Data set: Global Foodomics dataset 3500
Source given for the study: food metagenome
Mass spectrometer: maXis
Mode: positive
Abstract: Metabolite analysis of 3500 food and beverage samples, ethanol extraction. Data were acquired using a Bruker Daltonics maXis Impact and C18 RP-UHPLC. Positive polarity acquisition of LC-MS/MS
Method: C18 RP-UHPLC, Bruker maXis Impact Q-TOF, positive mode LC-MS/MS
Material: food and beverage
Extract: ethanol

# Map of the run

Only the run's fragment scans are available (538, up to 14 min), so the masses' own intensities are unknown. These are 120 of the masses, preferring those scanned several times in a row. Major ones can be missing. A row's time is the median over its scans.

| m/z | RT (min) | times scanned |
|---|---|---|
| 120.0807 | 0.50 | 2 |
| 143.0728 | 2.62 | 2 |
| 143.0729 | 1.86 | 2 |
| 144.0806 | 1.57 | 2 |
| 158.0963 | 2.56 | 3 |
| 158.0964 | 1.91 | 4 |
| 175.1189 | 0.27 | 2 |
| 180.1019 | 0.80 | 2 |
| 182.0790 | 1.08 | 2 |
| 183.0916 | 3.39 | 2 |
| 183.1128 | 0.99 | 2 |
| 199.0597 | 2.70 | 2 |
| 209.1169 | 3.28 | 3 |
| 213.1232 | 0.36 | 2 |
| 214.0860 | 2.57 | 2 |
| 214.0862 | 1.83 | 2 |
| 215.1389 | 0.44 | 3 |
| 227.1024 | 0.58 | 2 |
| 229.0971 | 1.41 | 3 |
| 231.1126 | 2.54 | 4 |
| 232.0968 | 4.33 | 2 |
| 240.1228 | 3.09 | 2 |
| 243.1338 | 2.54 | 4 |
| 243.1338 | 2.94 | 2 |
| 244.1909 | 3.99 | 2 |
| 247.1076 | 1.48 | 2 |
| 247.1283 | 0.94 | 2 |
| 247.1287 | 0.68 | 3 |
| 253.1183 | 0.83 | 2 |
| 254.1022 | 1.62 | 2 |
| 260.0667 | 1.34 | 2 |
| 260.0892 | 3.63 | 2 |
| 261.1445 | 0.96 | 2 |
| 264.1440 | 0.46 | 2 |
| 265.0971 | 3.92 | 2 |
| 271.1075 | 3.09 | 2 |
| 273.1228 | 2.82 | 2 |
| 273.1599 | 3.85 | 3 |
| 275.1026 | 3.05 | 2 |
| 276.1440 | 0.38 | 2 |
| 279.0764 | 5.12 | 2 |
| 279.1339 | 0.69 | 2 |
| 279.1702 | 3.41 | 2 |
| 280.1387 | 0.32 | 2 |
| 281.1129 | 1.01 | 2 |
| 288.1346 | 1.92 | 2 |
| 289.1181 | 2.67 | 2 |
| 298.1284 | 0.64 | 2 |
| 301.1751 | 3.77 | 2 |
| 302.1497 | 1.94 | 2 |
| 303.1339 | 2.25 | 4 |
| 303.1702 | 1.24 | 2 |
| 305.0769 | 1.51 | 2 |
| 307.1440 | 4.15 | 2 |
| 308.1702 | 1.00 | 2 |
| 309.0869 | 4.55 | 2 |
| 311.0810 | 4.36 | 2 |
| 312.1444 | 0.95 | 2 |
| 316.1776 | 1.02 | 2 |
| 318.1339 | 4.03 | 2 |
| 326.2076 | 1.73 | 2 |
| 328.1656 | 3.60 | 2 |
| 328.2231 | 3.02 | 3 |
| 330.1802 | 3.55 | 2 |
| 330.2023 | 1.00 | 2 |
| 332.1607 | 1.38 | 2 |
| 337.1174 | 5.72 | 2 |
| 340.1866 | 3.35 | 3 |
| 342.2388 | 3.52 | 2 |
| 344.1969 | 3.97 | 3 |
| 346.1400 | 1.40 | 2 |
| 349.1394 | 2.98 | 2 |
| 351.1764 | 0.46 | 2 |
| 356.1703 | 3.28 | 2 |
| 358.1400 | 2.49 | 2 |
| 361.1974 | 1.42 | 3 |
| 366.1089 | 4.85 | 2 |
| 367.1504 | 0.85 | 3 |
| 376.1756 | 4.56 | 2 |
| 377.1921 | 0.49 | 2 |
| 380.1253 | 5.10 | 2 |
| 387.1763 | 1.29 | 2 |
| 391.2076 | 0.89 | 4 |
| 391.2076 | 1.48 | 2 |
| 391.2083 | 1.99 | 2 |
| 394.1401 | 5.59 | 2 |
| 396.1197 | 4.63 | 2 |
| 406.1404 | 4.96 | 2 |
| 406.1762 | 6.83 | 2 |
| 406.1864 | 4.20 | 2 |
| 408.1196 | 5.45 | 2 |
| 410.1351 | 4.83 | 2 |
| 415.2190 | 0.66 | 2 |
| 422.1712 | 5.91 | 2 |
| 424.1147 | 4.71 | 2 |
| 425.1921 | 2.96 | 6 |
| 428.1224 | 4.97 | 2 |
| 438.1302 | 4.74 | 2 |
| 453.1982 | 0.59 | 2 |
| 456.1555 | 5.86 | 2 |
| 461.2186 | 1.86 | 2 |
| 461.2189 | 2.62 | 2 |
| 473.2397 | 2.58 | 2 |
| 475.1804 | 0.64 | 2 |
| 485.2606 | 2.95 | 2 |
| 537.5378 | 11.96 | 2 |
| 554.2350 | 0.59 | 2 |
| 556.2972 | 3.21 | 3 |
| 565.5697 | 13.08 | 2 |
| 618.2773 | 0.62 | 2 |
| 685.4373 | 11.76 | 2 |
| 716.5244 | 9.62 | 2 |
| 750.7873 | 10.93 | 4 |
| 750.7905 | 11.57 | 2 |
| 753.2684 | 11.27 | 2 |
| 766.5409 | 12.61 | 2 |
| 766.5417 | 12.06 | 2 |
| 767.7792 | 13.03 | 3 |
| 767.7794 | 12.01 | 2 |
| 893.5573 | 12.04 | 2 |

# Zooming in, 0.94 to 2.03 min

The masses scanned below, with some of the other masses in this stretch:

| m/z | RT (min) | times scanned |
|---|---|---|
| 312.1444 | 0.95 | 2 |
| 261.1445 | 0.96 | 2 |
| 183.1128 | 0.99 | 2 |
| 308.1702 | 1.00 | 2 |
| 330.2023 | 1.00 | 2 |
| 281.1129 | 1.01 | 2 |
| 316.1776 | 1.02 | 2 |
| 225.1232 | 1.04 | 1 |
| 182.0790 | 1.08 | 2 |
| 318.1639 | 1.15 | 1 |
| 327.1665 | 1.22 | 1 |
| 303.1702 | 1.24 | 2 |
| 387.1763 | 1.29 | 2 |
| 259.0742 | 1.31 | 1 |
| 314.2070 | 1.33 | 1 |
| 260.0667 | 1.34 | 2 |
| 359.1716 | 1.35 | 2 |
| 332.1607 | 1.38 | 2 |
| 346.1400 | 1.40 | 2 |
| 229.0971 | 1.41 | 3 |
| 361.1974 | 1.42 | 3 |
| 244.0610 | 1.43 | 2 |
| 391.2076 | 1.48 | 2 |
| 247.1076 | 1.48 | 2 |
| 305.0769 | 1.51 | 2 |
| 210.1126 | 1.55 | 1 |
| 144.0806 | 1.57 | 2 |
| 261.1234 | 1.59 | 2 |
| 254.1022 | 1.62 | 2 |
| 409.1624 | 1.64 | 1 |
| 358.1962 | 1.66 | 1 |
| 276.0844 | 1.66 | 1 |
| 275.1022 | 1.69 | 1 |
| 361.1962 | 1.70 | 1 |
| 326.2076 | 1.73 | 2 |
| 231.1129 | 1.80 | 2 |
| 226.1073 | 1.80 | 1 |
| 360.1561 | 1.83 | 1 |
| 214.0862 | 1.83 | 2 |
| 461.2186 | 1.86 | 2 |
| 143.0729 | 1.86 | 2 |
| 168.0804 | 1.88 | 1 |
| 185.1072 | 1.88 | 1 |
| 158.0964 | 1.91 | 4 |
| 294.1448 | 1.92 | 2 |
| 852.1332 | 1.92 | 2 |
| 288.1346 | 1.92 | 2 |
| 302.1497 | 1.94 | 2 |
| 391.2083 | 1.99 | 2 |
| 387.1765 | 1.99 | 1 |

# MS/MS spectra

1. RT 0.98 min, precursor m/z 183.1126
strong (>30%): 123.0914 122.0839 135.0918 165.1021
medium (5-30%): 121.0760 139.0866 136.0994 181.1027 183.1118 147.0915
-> Likely formula C9H14N2O2 ([M+H]+, ion C9H15N2O2+). Class: Diazines.
Annotated peaks: 121.0760 = C7H9N2+; 122.0839 = C7H10N2+•; 123.0914 = C7H11N2+; 135.0918 = C8H11N2+; 136.0994 = C8H12N2+•; 139.0866 = C7H11N2O+; 147.0915 = C9H11N2+; 165.1021 = C9H13N2O+; 183.1118 = precursor
Chance of each structure for C9H14N2O2 [M+H]+: Cc1cnc(C)c(CC(O)CO)n1 (in silico): 0.06; Cc1cnc(CC(O)CO)c(C)n1 (in silico): 0.04; 3-(5,6-dimethylpyrazin-2-yl)propane-1,2-diol, Cc1ncc(CC(O)CO)nc1C (in silico): 0.04; not listed: 0.86

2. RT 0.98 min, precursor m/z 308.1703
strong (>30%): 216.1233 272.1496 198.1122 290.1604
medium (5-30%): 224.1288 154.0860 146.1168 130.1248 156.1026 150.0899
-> Likely formula C13H25NO7 ([M+H]+, ion C13H26NO7+).
Annotated peaks: 146.1168 = C7H16NO2+; 154.0860 = C8H12NO2+; 156.1026 = C8H14NO2+; 198.1122 = C10H16NO3+; 216.1233 = C10H18NO4+; 224.1288 = C12H18NO3+; 272.1496 = C13H22NO5+; 290.1604 = C13H24NO6+

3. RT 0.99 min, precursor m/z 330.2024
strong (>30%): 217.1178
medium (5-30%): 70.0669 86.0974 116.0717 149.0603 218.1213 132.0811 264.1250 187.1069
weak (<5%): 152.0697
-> Likely formula C15H27N3O5 ([M+H]+, ion C15H28N3O5+). Class: Carboxylic acids and derivatives. A better scan would help confirm this.
Annotated peaks: 86.0974 = C5H12N+; 132.0811 = C9H10N+; 149.0603 = C9H9O2+; 152.0697 = C8H10NO2+; 187.1069 = C8H15N2O3+; 217.1178 = C9H17N2O4+
Chance of each structure for C15H27N3O5 [M+H]+: Ile-Pro-Thr, CCC(C)C(N)C(=O)N1CCCC1C(=O)NC(C(=O)O)C(C)O: 0.21; not listed: 0.79

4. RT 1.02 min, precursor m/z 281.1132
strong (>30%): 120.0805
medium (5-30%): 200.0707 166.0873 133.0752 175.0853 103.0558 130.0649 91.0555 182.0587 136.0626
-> Likely formula C13H16N2O5 ([M+H]+, ion C13H17N2O5+). A better scan would help confirm this.
Annotated peaks: 120.0805 = C8H10N+; 130.0649 = C9H8N+; 133.0752 = C8H9N2+; 200.0707 = C12H10NO2+
Chance of each structure for C13H16N2O5 [M+H]+: beta-aspartyl-phenylalanine, NC(CC(=O)NC(Cc1ccccc1)C(=O)O)C(=O)O: 0.48; Asp-Phe, NC(CC(=O)O)C(=O)NC(Cc1ccccc1)C(=O)O: 0.05; not listed: 0.47

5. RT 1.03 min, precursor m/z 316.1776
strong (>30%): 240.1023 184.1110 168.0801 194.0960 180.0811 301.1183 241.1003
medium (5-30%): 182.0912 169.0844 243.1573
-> Likely calcium adduct ion: CaC12H31NO4Na+.

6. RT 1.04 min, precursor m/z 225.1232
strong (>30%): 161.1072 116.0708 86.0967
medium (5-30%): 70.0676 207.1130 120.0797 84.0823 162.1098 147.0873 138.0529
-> Likely formula C11H16N2O3 ([M+H]+, ion C11H17N2O3+).
Annotated peaks: 86.0967 = C5H12N+; 116.0708 = C5H10NO2+; 161.1072 = C10H13N2+; 207.1130 = C11H15N2O2+

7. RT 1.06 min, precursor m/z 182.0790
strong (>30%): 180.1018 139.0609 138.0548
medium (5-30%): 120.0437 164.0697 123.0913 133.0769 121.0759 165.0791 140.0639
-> Small ions: 138.0548 C7H8NO2+.

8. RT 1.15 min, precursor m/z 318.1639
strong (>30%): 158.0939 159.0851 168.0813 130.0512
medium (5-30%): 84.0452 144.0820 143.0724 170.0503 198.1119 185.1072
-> Small ions: 168.0813 C12H10N+.

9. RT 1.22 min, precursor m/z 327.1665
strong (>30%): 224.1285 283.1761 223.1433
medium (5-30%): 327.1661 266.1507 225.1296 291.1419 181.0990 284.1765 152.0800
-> Neutral losses: CO2 to 283.1761.

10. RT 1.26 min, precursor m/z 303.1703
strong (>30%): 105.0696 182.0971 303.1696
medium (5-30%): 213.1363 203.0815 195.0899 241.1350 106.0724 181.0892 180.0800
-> Likely formula C17H22N2O3 ([M+H]+, ion C17H23N2O3+).
Annotated peaks: 105.0696 = C8H9+; 182.0971 = C13H12N+; 195.0899 = C10H13NO3+•; 203.0815 = C11H11N2O2+; 303.1696 = precursor

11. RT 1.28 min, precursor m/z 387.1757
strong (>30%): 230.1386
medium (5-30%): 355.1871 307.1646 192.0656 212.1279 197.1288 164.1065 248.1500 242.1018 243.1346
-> Tentative formulas, best first: C17H27N2O8+ 0.51. Assuming C17H27N2O8+: peaks explained: 307.1646 C16H23N2O4+, 248.1500 C11H22NO5+, 243.1346 C11H19N2O4+, 242.1018 C11H16NO5+, 230.1386 C11H20NO4+, 212.1279 C11H18NO3+, 197.1288 C10H17N2O2+, 192.0656 C10H10NO3+, 164.1065 C10H14NO+.

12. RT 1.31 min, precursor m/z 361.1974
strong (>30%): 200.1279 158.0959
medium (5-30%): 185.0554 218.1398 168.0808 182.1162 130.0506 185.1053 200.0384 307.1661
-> Ion formula C16H29N2O7+; adduct and structure open.
Annotated peaks: 130.0506 = C5H8NO3+; 158.0959 = C11H12N+; 168.0808 = C12H10N+; 185.0554 = C7H9N2O4+; 200.1279 = C10H18NO3+; 307.1661 = C16H23N2O4+

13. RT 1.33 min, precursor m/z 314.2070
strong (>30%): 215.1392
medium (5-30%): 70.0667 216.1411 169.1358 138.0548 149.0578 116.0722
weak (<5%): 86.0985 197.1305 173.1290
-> [M+H]+ of C15H27N3O4; a weak lead is Pro-Val-Val, CC(C)C(NC(=O)C(NC(=O)C1CCCN1)C(C)C)C(=O)O or something close to it. A better scan would help confirm this.
Annotated peaks: 138.0548 = C7H8NO2+; 173.1290 = C8H17N2O2+; 215.1392 = C10H19N2O3+

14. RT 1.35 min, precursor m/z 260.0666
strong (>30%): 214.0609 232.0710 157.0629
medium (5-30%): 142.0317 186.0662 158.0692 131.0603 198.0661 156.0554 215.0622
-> Likely formula C12H9N3O4 ([M+H]+, ion C12H10N3O4+).
Annotated peaks: 131.0603 = C8H7N2+; 156.0554 = C9H6N3+; 157.0629 = C9H7N3+•; 186.0662 = C10H8N3O+; 198.0661 = C11H8N3O+; 214.0609 = C11H8N3O2+; 232.0710 = C11H10N3O3+

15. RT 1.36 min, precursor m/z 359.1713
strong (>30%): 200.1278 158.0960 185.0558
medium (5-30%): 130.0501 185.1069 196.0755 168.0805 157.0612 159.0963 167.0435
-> Likely formula C18H22N4O4 ([M+H]+, ion C18H23N4O4+). Class: Carboxylic acids and derivatives.
Annotated peaks: 130.0501 = C5H8NO3+; 157.0612 = C6H9N2O3+; 158.0960 = C11H12N+; 168.0805 = C12H10N+; 185.0558 = C7H9N2O4+; 185.1069 = C12H13N2+; 196.0755 = C13H10NO+; 200.1278 = C10H18NO3+
Chance of each structure for C18H22N4O4 [M+H]+: CC1NC(C(=O)NC(CCC(N)=O)C(=O)O)Cc2c1[nH]c1ccccc21 (in silico): 0.18; not listed: 0.82

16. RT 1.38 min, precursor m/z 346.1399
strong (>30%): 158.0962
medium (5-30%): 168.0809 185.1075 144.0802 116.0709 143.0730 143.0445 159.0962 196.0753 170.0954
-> Likely formula C17H19N3O5 ([M+H]+, ion C17H20N3O5+). Class: Carboxylic acids and derivatives.
Annotated peaks: 116.0709 = C5H10NO2+; 143.0445 = C5H7N2O3+; 143.0730 = C10H9N+•; 144.0802 = C10H10N+; 158.0962 = C11H12N+; 168.0809 = C12H10N+; 185.1075 = C12H13N2+; 196.0753 = C13H10NO+
Chance of each structure for C17H19N3O5 [M+H]+: CC1NC(C(=O)NC(CC(=O)O)C(=O)O)Cc2c1[nH]c1ccccc21 (in silico): 0.22; not listed: 0.78

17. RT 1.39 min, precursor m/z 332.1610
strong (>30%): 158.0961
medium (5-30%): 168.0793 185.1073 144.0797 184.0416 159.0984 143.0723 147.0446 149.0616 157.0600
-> Likely formula C17H21N3O4 ([M+H]+, ion C17H22N3O4+).
Annotated peaks: 143.0723 = C10H9N+•; 147.0446 = C9H7O2+; 157.0600 = C6H9N2O3+; 158.0961 = C11H12N+; 185.1073 = C12H13N2+
Chance of each structure for C17H21N3O4 [M+H]+: CC1NC(C(=O)NC(C(=O)O)C(C)O)Cc2c1[nH]c1ccccc21 (in silico): 0.20; not listed: 0.80

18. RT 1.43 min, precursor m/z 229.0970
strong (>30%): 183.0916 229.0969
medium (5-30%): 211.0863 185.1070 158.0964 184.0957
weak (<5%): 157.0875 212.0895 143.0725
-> Likely formula C13H12N2O2 ([M+H]+, ion C13H13N2O2+).
Annotated peaks: 158.0964 = C11H12N+; 183.0916 = C12H11N2+; 185.1070 = C12H13N2+; 211.0863 = C13H11N2O+; 229.0969 = precursor

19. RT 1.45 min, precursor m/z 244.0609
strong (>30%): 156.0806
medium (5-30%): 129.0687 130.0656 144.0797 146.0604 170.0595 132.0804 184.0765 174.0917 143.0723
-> Neutral losses: C2H2O3 to 170.0595. Tentative formulas, best first: C13H10NO4+ 0.61. The first would be C13H9NO4 as [M+H]+. Assuming C13H10NO4+: assigned ions: 170.0595 C11H8NO+, 156.0806 C11H10N+, 146.0604 C9H8NO+, 130.0656 C9H8N+.

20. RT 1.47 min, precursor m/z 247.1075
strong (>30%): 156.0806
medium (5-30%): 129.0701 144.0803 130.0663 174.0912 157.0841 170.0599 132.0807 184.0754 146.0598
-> Likely formula C13H14N2O3 ([M+H]+, ion C13H15N2O3+).
Annotated peaks: 129.0701 = C10H9+; 132.0807 = C9H10N+; 144.0803 = C10H10N+; 146.0598 = C9H8NO+; 156.0806 = C11H10N+; 170.0599 = C11H8NO+; 174.0912 = C11H12NO+; 184.0754 = C12H10NO+
Chance of each structure for C13H14N2O3 [M+H]+: O=C(O)C1Cc2c([nH]c3ccccc23)C(CO)N1: 0.38; 3-(2-acetyl-1H-indol-3-yl)-2-aminopropanoic acid, CC(=O)c1[nH]c2ccccc2c1CC(N)C(=O)O: 0.04; 3-(3-acetylindol-3-yl)-2-aminopropanoic acid, CC(=O)C1(CC(N)C(=O)O)C=Nc2ccccc21: 0.03; not listed: 0.55

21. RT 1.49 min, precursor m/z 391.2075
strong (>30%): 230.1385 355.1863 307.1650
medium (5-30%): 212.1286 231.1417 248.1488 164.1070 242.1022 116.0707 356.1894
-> Likely formula C17H30N2O8 ([M+H]+, ion C17H31N2O8+).
Annotated peaks: 116.0707 = C5H10NO2+; 164.1070 = C10H14NO+; 212.1286 = C11H18NO3+; 230.1385 = C11H20NO4+; 242.1022 = C11H16NO5+; 248.1488 = C11H22NO5+; 307.1650 = C16H23N2O4+; 355.1863 = C17H27N2O6+
Chance of each structure for C17H30N2O8 [M+H]+: CC(C)CC(NCC(=O)C(O)C(O)C(O)CO)C(=O)N1CCCC1C(=O)O (in silico): 0.17; CCC(C)C(NCC(=O)C(O)C(O)C(O)CO)C(=O)N1CCCC1C(=O)O (in silico): 0.03; not listed: 0.80

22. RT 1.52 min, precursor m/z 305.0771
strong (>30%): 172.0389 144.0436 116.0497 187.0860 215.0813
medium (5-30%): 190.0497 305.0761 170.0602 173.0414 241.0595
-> [M+H]+ of C14H12N2O6; a weak lead is 2-(2-oxo-1,2-dihydroquinoline-4-carboxamido)succinic acid, O=C(O)CC(NC(=O)c1cc(O)nc2ccccc12)C(=O)O or something close to it. Class: Carboxylic acids and derivatives.
Annotated peaks: 116.0497 = C8H6N+; 144.0436 = C9H6NO+; 170.0602 = C11H8NO+; 172.0389 = C10H6NO2+; 187.0860 = C11H11N2O+; 190.0497 = C10H8NO3+; 215.0813 = C12H11N2O2+; 305.0761 = precursor
Chance of each structure for C14H12N2O6 [M+H]+: 2-(2-oxo-1,2-dihydroquinoline-4-carboxamido)succinic acid, O=C(O)CC(NC(=O)c1cc(O)nc2ccccc12)C(=O)O: 0.30; not listed: 0.70

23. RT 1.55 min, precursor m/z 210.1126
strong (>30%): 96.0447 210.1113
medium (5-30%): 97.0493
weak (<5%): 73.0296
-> Likely formula C11H15NO3 ([M+H]+, ion C11H16NO3+).
Annotated peaks: 96.0447 = C5H6NO+; 210.1113 = precursor

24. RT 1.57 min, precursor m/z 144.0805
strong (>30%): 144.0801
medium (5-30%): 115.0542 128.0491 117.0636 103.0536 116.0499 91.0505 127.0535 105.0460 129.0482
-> Ion formula C10H10N+; adduct and structure open. Class: Indoles and derivatives.
Annotated peaks: 103.0536 = C8H7+; 115.0542 = C9H7+; 116.0499 = C8H6N+; 127.0535 = C10H7+; 128.0491 = C9H6N+; 144.0801 = precursor

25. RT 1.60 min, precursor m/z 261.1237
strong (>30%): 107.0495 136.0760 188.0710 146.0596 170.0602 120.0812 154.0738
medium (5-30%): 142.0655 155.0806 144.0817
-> cyclo(tyrosyl-prolyl), O=C1NC(Cc2ccc(O)cc2)C(=O)N2CCCC12 or a close isomer (C14H16N2O3, [M+H]+). Class: Carboxylic acids and derivatives. A better scan would help confirm this.
Annotated peaks: 107.0495 = C7H7O+; 120.0812 = C8H10N+; 136.0760 = C8H10NO+; 142.0655 = C10H8N+; 144.0817 = C10H10N+; 146.0596 = C9H8NO+; 154.0738 = C7H10N2O2+•; 155.0806 = C7H11N2O2+; 170.0602 = C11H8NO+; 188.0710 = C11H10NO2+

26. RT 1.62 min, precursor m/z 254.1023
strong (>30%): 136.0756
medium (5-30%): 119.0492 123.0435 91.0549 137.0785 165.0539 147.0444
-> Tentatively N-Lactoyl-tyrosine (N-Lac-Tyr), CC(O)C(=O)NC(Cc1ccc(O)cc1)C(=O)O (C12H15NO5, [M+H]+). Class: Carboxylic acids and derivatives.
Annotated peaks: 91.0549 = C7H7+; 119.0492 = C8H7O+; 123.0435 = C7H7O2+; 136.0756 = C8H10NO+; 147.0444 = C9H7O2+; 165.0539 = C9H9O3+
Chance of each structure for C12H15NO5 [M+H]+: N-Lactoyl-tyrosine (N-Lac-Tyr), CC(O)C(=O)NC(Cc1ccc(O)cc1)C(=O)O: 0.67; not listed: 0.33

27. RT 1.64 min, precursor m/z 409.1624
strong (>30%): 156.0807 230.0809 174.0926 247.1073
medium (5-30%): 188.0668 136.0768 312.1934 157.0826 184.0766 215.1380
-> Small ions: 156.0807 C11H10N+.

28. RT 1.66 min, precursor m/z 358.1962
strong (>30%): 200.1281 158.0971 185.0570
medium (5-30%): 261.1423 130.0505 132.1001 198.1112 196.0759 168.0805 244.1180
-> Not annotated.

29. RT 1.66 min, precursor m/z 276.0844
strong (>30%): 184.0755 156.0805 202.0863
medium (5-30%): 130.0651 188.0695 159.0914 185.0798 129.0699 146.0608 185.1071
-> Elutes with scan 26, and the two masses fit one molecule, C12H15NO5, as [M+H]+ there and [M+Na]+ here. Going by this scan only: Small ions: 156.0805 C11H10N+, 130.0651 C9H8N+.

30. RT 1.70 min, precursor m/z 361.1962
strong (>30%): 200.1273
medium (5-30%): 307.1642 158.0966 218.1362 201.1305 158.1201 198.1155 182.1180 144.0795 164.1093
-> Ion formula C16H29N2O7+; adduct and structure open.
Annotated peaks: 158.0966 = C11H12N+; 182.1180 = C10H16NO2+; 200.1273 = C10H18NO3+

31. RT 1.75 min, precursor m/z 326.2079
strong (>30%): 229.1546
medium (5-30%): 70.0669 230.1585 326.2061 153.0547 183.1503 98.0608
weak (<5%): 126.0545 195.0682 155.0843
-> [M+H]+ of C16H27N3O4; a weak lead is Pro-Pro-Ile, CCC(C)C(NC(=O)C1CCCN1C(=O)C1CCCN1)C(=O)O or something close to it. Class: Polypeptides. A better scan would help confirm this.
Annotated peaks: 98.0608 = C5H8NO+; 126.0545 = C6H8NO2+; 153.0547 = C8H9O3+; 229.1546 = C11H21N2O3+; 326.2061 = precursor
Chance of each structure for C16H27N3O4 [M+H]+: Pro-Pro-Ile, CCC(C)C(NC(=O)C1CCCN1C(=O)C1CCCN1)C(=O)O: 0.09; Pro-Pro-Leu, CC(C)CC(NC(=O)C1CCCN1C(=O)C1CCCN1)C(=O)O: 0.07; not listed: 0.84

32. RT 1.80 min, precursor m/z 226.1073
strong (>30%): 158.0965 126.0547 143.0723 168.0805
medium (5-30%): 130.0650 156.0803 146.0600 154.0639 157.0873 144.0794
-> Tentative composition C11H16NO4+. This spectrum alone may not be enough to confirm it.

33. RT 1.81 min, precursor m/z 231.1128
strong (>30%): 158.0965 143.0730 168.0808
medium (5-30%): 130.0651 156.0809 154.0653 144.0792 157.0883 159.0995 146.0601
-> Neutral formula C13H14N2O2 ([M+H]+); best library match Tetrahydroharman-3-carboxylic acid, SMILES CC1NC(C(=O)O)Cc2c1[nH]c1ccccc21. Class: Alkaloids and derivatives / Harmala alkaloids.
Annotated peaks: 130.0651 = C9H8N+ indolylmethyl (quinolinium); 143.0730 = C10H9N+•; 146.0601 = C9H8NO+; 154.0653 = C11H8N+; 156.0809 = C11H10N+; 157.0883 = C11H11N+•; 158.0965 = C11H12N+; 168.0808 = C12H10N+

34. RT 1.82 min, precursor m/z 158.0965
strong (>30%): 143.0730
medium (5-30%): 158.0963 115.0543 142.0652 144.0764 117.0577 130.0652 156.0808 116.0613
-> Ion formula C11H12N+; adduct and structure open. May be an in-source fragment.
Annotated peaks: 115.0543 = C9H7+; 130.0652 = C9H8N+; 142.0652 = C10H8N+; 143.0730 = C10H9N+•; 158.0963 = precursor

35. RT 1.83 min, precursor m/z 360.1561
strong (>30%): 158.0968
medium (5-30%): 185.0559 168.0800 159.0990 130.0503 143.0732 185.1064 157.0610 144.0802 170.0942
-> Likely formula C18H21N3O5 ([M+H]+, ion C18H22N3O5+).
Annotated peaks: 130.0503 = C5H8NO3+; 143.0732 = C10H9N+•; 144.0802 = C10H10N+; 157.0610 = C6H9N2O3+; 158.0968 = C11H12N+; 168.0800 = C12H10N+; 185.0559 = C7H9N2O4+; 185.1064 = C12H13N2+
Chance of each structure for C18H21N3O5 [M+H]+: CC1NC(C(=O)NC(CCC(=O)O)C(=O)O)Cc2c1[nH]c1ccccc21 (in silico): 0.22; not listed: 0.78

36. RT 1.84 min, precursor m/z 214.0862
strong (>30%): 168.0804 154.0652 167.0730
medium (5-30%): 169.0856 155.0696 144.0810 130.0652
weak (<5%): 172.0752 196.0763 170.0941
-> Comes out with scan 33, and the two masses fit one molecule, C13H14N2O2, as [M+H]+ there and [M+H-NH3]+ here. The ion is then C13H12NO2+.
Annotated peaks: 130.0652 = C9H8N+; 144.0810 = C10H10N+; 154.0652 = C11H8N+; 167.0730 = C12H9N+•; 168.0804 = C12H10N+

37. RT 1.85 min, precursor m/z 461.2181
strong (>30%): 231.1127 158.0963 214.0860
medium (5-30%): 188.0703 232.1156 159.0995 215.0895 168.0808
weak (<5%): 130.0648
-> Appears at about the same time as scan 33, and together they fit one molecule, C13H14N2O2, as [M+H]+ there and [2M+H]+ here. That would make the ion C26H29N4O4+.
Annotated peaks: 130.0648 = C9H8N+; 158.0963 = C11H12N+; 168.0808 = C12H10N+; 188.0703 = C11H10NO2+; 214.0860 = C13H12NO2+; 231.1127 = C13H15N2O2+

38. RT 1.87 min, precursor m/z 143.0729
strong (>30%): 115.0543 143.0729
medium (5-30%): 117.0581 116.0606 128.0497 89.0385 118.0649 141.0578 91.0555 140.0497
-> Small ions: 128.0497 C9H6N+, 115.0543 C9H7+, 89.0385 C7H5+.

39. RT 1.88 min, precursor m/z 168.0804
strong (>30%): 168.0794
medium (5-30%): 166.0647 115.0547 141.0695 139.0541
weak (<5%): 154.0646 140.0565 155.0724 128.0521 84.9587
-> Likely formula C12H9N ([M+H]+, ion C12H10N+).
Annotated peaks: 115.0547 = C9H7+; 139.0541 = C11H7+; 141.0695 = C11H9+; 154.0646 = C11H8N+; 155.0724 = C11H9N+•; 168.0794 = precursor
Chance of each structure for C12H9N [M+H]+: Carbazole, c1ccc2c(c1)[nH]c1ccccc12: 0.17; 4H-benzo[de]quinoline, C1=Cc2cccc3nccc(c23)C1: 0.10; 5H-Indeno[1,2-b]pyridine, c1ccc2c(c1)Cc1cccnc1-2: 0.04; not listed: 0.69

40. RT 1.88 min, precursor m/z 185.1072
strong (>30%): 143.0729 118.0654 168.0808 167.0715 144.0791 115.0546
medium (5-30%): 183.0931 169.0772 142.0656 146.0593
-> Appears at about the same time as scan 39, and the two masses fit one molecule, C12H9N, as [M+H]+ there and [M+NH4]+ here. So this ion is probably C12H13N2+.
Annotated peaks: 115.0546 = C9H7+; 118.0654 = C8H8N+; 142.0656 = C10H8N+; 143.0729 = C10H9N+•; 168.0808 = C12H10N+

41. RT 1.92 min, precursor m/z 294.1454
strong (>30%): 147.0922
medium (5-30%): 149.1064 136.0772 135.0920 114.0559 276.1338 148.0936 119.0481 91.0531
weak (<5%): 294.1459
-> Small ions: 147.0922 C9H11N2+, 135.0920 C8H11N2+. Tentative formulas, best first: C14H20N3O4+ 0.48.

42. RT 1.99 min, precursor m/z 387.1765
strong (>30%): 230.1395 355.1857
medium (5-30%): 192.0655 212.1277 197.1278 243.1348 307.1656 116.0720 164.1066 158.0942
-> Small ions: 164.1066 C10H14NO+. Tentative formulas, best first: C17H27N2O8+ 0.21.

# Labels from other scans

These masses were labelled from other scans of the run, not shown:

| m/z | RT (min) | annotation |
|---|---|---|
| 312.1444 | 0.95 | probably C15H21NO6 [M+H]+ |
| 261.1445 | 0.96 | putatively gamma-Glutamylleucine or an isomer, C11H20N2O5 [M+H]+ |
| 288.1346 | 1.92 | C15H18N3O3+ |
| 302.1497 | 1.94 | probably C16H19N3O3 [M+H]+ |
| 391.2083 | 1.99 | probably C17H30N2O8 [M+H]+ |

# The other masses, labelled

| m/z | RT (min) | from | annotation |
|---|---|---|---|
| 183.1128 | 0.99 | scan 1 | probably C9H14N2O2 [M+H]+ |
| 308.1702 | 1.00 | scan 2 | probably C13H25NO7 [M+H]+ |
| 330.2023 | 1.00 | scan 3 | probably C15H27N3O5 [M+H]+ |
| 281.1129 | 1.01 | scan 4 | probably C13H16N2O5 [M+H]+ |
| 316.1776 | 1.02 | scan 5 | probably a calcium adduct ion |
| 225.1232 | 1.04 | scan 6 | probably C11H16N2O3 [M+H]+ |
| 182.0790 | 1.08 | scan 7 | unassigned |
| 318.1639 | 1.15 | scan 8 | unassigned |
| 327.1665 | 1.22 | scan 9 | unassigned |
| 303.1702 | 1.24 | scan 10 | probably C17H22N2O3 [M+H]+ |
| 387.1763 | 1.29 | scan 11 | unassigned |
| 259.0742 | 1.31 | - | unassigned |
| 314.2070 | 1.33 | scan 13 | tentatively Pro-Val-Val or an isomer, C15H27N3O4 [M+H]+ |
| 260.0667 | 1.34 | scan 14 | probably C12H9N3O4 [M+H]+ |
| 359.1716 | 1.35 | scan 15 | probably C18H22N4O4 [M+H]+ |
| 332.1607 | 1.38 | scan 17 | probably C17H21N3O4 [M+H]+ |
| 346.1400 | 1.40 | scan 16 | probably C17H19N3O5 [M+H]+ |
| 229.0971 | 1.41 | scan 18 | probably C13H12N2O2 [M+H]+ |
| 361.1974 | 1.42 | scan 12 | C16H29N2O7+ |
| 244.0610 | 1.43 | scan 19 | unassigned |
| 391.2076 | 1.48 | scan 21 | probably C17H30N2O8 [M+H]+ |
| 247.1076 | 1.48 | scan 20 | probably C13H14N2O3 [M+H]+ |
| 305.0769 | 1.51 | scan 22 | tentatively 2-(2-oxo-1,2-dihydroquinoline-4-carboxamido)succinic acid or an isomer, C14H12N2O6 [M+H]+ |
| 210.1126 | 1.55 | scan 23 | probably C11H15NO3 [M+H]+ |
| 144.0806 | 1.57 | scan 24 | C10H10N+ |
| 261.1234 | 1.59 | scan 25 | likely cyclo(tyrosyl-prolyl) or an isomer, C14H16N2O3 [M+H]+ |
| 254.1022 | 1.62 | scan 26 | tentatively N-Lactoyl-tyrosine (N-Lac-Tyr), C12H15NO5 [M+H]+ |
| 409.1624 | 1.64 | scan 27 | unassigned |
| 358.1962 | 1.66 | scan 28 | unassigned |
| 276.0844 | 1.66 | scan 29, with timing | probably [M+Na]+ of the molecule that gives 254.1022 (tentatively N-Lactoyl-tyrosine (N-Lac-Tyr)) |
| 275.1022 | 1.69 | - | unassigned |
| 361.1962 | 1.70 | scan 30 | C16H29N2O7+ |
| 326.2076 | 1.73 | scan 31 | tentatively Pro-Pro-Ile or an isomer, C16H27N3O4 [M+H]+ |
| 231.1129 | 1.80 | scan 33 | putatively Tetrahydroharman-3-carboxylic acid, C13H14N2O2 [M+H]+ |
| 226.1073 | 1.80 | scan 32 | tentatively C11H16NO4+ |
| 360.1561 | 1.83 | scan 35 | probably C18H21N3O5 [M+H]+ |
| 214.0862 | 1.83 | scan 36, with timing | probably [M+H-NH3]+ of the molecule that gives 231.1129 (putatively Tetrahydroharman-3-carboxylic acid) |
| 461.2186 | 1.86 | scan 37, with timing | probably [2M+H]+ of the molecule that gives 231.1129 (putatively Tetrahydroharman-3-carboxylic acid) |
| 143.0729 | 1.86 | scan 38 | unassigned |
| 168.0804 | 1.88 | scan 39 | probably C12H9N [M+H]+ |
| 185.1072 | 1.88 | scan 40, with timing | probably [M+NH4]+ of the molecule that gives 168.0804 (C12H9N) |
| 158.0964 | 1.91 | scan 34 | C11H12N+ |
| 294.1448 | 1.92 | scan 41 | unassigned |
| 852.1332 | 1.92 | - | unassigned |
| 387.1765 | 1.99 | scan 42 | unassigned |

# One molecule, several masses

- At 1.62 min, 2 masses probably come from one molecule, tentatively N-Lactoyl-tyrosine (N-Lac-Tyr) (C12H15NO5): 254.1022 [M+H]+ and 276.0844 [M+Na]+.
- At 1.80 min, 3 masses probably come from one molecule, putatively Tetrahydroharman-3-carboxylic acid (C13H14N2O2): 231.1129 [M+H]+, 461.2186 [2M+H]+ and 214.0862 [M+H-NH3]+.
- At 1.88 min, 2 masses probably come from one molecule, C12H9N: 168.0804 [M+H]+ and 185.1072 [M+NH4]+.